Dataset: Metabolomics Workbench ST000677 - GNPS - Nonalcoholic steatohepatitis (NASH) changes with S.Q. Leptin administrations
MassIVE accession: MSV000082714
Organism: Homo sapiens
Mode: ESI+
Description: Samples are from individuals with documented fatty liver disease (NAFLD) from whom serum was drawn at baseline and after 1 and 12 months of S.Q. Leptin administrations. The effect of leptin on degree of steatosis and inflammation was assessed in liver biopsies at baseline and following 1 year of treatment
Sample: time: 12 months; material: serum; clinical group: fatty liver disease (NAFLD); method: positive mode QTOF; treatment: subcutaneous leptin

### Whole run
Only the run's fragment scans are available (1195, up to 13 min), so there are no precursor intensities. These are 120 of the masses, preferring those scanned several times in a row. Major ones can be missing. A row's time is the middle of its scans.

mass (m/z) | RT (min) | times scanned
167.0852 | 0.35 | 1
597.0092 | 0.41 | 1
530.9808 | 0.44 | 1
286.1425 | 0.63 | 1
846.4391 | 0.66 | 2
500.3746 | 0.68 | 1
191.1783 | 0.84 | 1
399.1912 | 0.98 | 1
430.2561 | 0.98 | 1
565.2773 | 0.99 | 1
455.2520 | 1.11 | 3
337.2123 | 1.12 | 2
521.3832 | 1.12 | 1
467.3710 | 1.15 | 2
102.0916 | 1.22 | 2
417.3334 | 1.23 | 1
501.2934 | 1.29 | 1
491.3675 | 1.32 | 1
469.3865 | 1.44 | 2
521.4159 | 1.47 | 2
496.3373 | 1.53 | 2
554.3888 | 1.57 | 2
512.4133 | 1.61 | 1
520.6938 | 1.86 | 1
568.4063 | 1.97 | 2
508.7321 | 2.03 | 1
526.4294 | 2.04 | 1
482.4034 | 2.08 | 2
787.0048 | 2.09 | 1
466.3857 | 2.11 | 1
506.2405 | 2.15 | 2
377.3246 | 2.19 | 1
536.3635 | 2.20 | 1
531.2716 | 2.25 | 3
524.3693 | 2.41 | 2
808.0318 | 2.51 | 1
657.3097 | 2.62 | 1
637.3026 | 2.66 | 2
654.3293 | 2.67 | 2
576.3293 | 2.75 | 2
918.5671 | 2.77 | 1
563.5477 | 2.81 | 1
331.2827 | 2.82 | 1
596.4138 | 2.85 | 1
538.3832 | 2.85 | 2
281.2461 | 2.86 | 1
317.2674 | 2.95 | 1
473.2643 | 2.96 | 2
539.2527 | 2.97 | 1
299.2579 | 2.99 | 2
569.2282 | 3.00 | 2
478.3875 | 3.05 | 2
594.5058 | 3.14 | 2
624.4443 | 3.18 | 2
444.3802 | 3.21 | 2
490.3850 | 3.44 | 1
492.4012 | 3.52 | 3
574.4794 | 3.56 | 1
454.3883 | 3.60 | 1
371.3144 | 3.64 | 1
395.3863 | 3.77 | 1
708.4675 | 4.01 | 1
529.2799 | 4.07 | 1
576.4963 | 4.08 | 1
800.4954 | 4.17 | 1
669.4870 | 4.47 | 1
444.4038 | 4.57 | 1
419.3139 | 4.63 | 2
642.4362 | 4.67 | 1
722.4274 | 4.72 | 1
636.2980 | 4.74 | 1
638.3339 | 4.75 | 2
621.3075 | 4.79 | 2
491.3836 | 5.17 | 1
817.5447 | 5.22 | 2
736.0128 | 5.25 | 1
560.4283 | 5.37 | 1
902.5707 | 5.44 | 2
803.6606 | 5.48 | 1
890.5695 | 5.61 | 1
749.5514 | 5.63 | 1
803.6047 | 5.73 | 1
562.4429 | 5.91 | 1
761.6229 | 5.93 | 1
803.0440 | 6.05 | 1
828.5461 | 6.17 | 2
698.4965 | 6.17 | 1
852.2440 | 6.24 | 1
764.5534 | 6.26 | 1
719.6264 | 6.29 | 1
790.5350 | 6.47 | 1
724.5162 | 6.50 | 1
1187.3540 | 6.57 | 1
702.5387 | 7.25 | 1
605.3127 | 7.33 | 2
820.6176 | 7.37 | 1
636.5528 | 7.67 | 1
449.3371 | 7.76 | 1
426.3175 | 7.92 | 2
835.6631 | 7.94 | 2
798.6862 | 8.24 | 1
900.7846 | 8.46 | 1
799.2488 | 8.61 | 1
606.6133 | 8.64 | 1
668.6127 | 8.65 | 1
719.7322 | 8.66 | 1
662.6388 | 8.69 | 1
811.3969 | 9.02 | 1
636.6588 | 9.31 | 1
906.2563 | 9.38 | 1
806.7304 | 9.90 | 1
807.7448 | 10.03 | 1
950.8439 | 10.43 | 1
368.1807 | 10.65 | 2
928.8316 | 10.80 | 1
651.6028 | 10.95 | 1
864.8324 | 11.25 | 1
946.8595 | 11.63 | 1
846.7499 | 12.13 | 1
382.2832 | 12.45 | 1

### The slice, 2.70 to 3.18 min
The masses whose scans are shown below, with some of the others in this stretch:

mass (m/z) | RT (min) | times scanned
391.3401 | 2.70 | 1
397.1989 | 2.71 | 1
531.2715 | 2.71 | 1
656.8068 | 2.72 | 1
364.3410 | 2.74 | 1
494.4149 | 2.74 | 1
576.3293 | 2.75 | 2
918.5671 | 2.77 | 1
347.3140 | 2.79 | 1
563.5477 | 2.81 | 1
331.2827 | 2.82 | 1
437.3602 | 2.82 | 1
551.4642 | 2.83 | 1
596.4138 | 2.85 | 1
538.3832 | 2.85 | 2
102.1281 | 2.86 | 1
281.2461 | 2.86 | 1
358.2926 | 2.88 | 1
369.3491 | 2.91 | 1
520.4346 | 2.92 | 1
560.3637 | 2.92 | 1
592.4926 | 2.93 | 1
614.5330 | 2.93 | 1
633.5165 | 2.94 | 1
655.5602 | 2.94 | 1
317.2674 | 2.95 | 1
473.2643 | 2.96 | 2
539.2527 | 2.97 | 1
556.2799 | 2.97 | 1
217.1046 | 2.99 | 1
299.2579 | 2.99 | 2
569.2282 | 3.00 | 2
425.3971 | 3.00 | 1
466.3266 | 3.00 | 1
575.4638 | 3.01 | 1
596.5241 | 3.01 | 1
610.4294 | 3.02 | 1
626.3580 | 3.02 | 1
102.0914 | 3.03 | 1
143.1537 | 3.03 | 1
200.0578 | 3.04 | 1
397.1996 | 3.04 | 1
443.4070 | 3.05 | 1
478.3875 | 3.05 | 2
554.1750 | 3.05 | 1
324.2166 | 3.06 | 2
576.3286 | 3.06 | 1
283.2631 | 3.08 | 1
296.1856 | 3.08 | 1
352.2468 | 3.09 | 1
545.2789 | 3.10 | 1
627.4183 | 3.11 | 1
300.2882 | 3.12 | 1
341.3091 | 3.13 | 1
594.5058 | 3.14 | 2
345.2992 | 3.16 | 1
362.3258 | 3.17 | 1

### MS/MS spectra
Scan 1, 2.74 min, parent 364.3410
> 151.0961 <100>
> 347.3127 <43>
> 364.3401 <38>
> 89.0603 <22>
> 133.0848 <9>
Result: [M+NH4]+ of C20H42O4; probably 2-[2-(2-tetradecoxyethoxy)ethoxy]ethanol, CCCCCCCCCCCCCCOCCOCCOCCO or a near isomer. (p = 0.72). Likely class: Organooxygen compounds.
Annotated peaks: m/z 151.0961 C6H15O4+; m/z 347.3127 C20H43O4+ loss of NH3; m/z 364.3401 precursor

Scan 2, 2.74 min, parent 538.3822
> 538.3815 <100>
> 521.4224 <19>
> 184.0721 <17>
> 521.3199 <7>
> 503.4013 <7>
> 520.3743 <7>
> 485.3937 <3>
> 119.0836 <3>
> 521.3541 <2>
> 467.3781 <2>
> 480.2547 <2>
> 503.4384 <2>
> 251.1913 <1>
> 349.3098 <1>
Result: The ion is C27H57NO7P+. A better scan would help confirm this.

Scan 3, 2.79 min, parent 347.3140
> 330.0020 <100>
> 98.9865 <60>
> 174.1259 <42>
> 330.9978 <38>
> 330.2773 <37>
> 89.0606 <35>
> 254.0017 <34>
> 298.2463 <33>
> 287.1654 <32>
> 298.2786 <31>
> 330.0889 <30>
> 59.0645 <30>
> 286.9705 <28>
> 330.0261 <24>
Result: Elutes with scan 1, and together they fit one molecule, C20H42O4, as [M+NH4]+ there and [M+H]+ here. So this ion is probably C20H43O4+.

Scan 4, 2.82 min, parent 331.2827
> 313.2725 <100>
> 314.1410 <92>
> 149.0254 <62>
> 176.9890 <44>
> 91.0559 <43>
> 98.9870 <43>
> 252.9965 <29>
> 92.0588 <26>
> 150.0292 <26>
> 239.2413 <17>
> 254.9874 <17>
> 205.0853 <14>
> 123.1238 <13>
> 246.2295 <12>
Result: Tentatively the lipid MG 16:0 (C19H38O4, [M+H]+).

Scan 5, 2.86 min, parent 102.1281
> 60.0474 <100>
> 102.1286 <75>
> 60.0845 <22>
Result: Ion formula probably C6H16N+.

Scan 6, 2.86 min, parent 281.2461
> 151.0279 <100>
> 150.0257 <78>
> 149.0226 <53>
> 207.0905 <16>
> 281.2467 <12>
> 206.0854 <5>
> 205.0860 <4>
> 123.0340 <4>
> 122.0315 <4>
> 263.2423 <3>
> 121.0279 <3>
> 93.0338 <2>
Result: Ion formula probably C18H33O2+. This ion alone may not settle the call. Some main peaks are unassigned, so the spectrum may be mixed.

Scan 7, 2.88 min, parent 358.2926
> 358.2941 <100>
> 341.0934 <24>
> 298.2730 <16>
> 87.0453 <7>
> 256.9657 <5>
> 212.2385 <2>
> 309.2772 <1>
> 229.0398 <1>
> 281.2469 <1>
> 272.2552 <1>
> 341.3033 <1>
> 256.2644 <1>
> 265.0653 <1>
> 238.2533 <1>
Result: Ion formula probably C20H40NO4+.

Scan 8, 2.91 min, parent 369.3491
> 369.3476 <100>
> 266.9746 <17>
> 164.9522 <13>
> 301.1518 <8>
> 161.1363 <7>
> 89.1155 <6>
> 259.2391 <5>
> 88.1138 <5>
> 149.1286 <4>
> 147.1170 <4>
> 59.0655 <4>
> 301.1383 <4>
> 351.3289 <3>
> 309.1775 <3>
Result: By mass alone: 147.1170 C11H15+.

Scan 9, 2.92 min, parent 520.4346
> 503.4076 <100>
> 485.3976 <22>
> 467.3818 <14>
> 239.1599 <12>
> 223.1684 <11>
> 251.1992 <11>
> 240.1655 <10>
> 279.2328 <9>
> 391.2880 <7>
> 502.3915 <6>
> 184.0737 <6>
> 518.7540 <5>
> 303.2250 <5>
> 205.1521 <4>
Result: Mass differences fit NH3 to 503.4076, H2O + NH3 to 485.3976. Ranked ion formulas (unconfirmed): C32H58NO4+ 0.82. If right, neutral C32H54O4, [M+NH4]+. Assuming C32H58NO4+: assigned ions: 503.4076 C32H55O4+, 485.3976 C32H53O3+, 279.2328 C18H31O2+, 251.1992 C16H27O2+, 223.1684 C14H23O2+.

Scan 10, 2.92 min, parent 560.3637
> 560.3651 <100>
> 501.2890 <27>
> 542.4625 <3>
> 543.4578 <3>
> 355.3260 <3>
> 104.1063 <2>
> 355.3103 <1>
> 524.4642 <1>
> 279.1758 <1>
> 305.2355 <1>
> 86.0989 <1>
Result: The ion is C27H56NNaO7P+. This ion alone may not settle the call.

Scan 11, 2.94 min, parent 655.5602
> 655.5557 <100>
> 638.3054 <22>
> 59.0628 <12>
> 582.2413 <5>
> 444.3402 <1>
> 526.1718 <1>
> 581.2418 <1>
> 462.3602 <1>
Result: The ion is C38H75N2O6+. This ion alone may not settle the call.

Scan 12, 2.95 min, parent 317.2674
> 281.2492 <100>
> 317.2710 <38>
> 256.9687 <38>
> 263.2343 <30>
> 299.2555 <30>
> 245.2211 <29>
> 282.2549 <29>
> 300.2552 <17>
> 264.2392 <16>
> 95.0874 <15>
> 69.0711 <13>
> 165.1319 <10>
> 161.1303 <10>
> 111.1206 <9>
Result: The ion is C18H37O4+.

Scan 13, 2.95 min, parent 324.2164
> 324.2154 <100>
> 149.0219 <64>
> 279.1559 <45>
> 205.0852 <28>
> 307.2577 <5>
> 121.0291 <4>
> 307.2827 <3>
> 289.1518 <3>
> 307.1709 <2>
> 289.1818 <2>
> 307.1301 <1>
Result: The ion is C18H30NO4+. A better scan would help confirm this.

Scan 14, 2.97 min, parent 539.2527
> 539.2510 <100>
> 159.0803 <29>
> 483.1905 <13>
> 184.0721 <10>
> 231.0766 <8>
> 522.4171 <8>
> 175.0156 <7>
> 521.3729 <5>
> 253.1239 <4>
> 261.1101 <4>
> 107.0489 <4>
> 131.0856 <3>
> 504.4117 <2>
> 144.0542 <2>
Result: Mass differences fit C4H8 to 483.1905. By mass alone: 131.0856 C10H11+.

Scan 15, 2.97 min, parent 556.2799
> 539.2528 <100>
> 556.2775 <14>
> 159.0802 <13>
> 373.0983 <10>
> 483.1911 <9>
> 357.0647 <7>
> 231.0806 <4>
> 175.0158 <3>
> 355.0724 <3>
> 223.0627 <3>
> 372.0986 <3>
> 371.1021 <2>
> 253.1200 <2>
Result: Mass differences fit NH3 to 539.2528. Ranked ion formulas (unconfirmed): C30H42N3O5S+ 0.26.

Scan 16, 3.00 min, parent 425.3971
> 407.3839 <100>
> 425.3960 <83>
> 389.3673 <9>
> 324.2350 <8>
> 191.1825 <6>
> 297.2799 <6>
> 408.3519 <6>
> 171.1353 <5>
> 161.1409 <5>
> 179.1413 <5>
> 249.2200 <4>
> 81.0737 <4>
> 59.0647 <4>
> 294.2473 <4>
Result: Ion formula probably C27H53O3+. This ion alone may not settle the call.

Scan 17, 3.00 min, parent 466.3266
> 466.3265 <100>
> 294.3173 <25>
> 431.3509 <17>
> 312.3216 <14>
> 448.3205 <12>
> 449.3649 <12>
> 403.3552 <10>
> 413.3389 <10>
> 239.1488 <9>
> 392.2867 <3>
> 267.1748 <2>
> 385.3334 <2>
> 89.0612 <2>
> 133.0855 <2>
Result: The ion is C23H49NO6P+. A better scan would help confirm this.

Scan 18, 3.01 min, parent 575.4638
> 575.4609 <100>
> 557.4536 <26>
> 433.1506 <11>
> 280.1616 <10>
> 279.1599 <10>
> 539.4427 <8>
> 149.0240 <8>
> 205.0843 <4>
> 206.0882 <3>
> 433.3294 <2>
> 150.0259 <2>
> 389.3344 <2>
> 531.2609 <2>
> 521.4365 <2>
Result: Mass differences fit H2O to 557.4536, 2 H2O to 539.4427.

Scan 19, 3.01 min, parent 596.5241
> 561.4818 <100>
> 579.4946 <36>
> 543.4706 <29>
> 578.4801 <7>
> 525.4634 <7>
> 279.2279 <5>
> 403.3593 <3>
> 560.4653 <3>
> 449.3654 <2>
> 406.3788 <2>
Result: Ion formula probably C36H70NO5+. This ion alone may not settle the call.

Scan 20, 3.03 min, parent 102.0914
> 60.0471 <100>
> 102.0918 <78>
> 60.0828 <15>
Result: Ion formula probably C5H12NO+.

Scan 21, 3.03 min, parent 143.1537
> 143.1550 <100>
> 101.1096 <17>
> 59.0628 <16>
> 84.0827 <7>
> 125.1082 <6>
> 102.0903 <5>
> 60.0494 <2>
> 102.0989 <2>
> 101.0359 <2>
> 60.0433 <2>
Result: Ion formula probably C8H19N2+. This ion alone may not settle the call.

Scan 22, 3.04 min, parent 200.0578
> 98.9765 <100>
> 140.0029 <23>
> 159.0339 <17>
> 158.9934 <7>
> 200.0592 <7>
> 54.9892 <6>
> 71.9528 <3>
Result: Probably not a sample metabolite as such: calcium adduct ion, CaC7H14NO3+. (p = 0.58)

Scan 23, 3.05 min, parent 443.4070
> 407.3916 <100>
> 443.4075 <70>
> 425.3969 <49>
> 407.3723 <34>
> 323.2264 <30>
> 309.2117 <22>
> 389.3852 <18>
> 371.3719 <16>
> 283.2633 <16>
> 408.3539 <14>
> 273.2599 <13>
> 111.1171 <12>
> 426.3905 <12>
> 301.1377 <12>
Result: The ion is C27H55O4+.

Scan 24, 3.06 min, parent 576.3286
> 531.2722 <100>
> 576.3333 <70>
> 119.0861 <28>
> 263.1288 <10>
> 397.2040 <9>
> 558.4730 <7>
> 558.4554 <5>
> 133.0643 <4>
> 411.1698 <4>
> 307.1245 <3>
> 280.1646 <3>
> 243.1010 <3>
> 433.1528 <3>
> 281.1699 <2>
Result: Mass differences fit C2H7N to 531.2722. By mass alone: 119.0861 C9H11+.

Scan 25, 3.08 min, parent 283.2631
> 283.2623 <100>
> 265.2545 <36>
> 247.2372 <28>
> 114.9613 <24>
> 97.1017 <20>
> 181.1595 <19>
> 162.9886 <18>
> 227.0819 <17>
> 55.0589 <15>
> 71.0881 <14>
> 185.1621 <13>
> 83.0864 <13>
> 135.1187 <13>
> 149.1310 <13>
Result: Ion formula probably C18H35O2+. Possibly formed in the source.

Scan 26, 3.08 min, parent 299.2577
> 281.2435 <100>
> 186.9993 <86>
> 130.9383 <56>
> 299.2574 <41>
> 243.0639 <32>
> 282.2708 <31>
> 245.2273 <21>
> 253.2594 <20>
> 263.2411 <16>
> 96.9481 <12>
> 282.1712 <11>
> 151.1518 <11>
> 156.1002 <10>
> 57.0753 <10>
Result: The ion is C18H35O3+. A better scan would help confirm this.

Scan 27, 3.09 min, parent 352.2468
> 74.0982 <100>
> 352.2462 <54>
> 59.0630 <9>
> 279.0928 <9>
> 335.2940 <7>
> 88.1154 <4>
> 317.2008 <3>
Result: The ion is C20H34NO4+. A better scan would help confirm this.

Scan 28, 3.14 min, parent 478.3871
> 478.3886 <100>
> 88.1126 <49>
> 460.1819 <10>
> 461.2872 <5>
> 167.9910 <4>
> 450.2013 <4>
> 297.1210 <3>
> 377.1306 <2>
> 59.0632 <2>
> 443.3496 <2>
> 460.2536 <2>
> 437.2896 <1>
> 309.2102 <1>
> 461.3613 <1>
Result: The ion is C29H52NO4+. A better scan would help confirm this. (p = 0.95).
Annotated peaks: m/z 88.1126 C5H14N+; m/z 478.3886 precursor

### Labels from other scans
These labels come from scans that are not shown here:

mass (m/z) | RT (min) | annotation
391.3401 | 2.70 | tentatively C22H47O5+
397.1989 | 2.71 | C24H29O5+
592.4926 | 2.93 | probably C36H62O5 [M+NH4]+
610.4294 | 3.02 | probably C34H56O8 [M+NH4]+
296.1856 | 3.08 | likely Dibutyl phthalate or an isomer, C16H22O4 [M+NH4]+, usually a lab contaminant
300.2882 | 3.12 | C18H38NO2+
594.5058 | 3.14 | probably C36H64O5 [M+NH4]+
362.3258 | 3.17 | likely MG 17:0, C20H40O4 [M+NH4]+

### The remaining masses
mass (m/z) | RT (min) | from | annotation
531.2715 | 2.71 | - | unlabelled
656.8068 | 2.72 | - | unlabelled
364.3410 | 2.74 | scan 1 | likely 2-[2-(2-tetradecoxyethoxy)ethoxy]ethanol or an isomer, C20H42O4 [M+NH4]+, usually a lab contaminant
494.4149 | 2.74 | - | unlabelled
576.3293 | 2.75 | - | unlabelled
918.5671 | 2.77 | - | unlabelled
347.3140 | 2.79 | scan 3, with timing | probably [M+H]+ of the molecule that gives 364.3410 (likely 2-[2-(2-tetradecoxyethoxy)ethoxy]ethanol or an isomer), usually a lab contaminant
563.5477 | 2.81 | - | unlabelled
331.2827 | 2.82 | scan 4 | tentatively MG 16:0, C19H38O4 [M+H]+
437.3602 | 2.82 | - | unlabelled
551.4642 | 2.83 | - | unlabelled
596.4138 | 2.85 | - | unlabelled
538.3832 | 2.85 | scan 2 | probably C27H57NO7P+
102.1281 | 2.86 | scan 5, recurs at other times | tentatively C6H16N+ (perhaps background, or a peak's tail)
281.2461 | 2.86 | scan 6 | tentatively C18H33O2+ (the spectrum may be mixed)
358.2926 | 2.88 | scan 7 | tentatively C20H40NO4+
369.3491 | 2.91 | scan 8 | unlabelled
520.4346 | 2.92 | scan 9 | unlabelled
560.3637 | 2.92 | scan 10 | probably C27H56NNaO7P+
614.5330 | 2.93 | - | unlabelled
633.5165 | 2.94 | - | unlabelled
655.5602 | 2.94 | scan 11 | probably C38H75N2O6+
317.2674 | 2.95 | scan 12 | probably C18H37O4+
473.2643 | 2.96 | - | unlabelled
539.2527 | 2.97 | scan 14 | unlabelled
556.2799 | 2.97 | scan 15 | unlabelled
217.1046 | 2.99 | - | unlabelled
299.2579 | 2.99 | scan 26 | probably C18H35O3+
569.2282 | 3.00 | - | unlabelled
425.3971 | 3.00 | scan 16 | tentatively C27H53O3+
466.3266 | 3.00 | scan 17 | probably C23H49NO6P+
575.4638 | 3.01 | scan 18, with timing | probably [M+H]+ of the molecule that gives 592.4926 (C36H62O5)
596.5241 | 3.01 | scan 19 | tentatively C36H70NO5+
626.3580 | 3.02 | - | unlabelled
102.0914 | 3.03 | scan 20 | tentatively C5H12NO+
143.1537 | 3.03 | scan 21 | tentatively C8H19N2+
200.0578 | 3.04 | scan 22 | probably a calcium adduct ion
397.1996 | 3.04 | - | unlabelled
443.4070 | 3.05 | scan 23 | probably C27H55O4+
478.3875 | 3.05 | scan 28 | probably C29H52NO4+
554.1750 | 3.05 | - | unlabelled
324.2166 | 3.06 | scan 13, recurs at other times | probably C18H30NO4+ (perhaps background, or a peak's tail)
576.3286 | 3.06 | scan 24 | unlabelled
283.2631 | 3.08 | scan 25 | tentatively C18H35O2+
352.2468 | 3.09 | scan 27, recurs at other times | probably C20H34NO4+ (perhaps background, or a peak's tail)
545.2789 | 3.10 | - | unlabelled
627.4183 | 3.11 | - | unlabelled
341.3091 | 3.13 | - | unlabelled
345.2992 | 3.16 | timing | probably [M+H]+ of the molecule that gives 362.3258 (likely MG 17:0)

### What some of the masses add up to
- At 2.74 min, 2 masses probably come from one molecule, likely 2-[2-(2-tetradecoxyethoxy)ethoxy]ethanol or an isomer (C20H42O4), usually a lab contaminant: 364.3410 [M+NH4]+ and 347.3140 [M+H]+.
- At 2.93 min, 2 masses probably come from one molecule, C36H62O5: 592.4926 [M+NH4]+ and 575.4638 [M+H]+.
- At 3.17 min, 2 masses probably come from one molecule, likely MG 17:0 (C20H40O4): 362.3258 [M+NH4]+ and 345.2992 [M+H]+.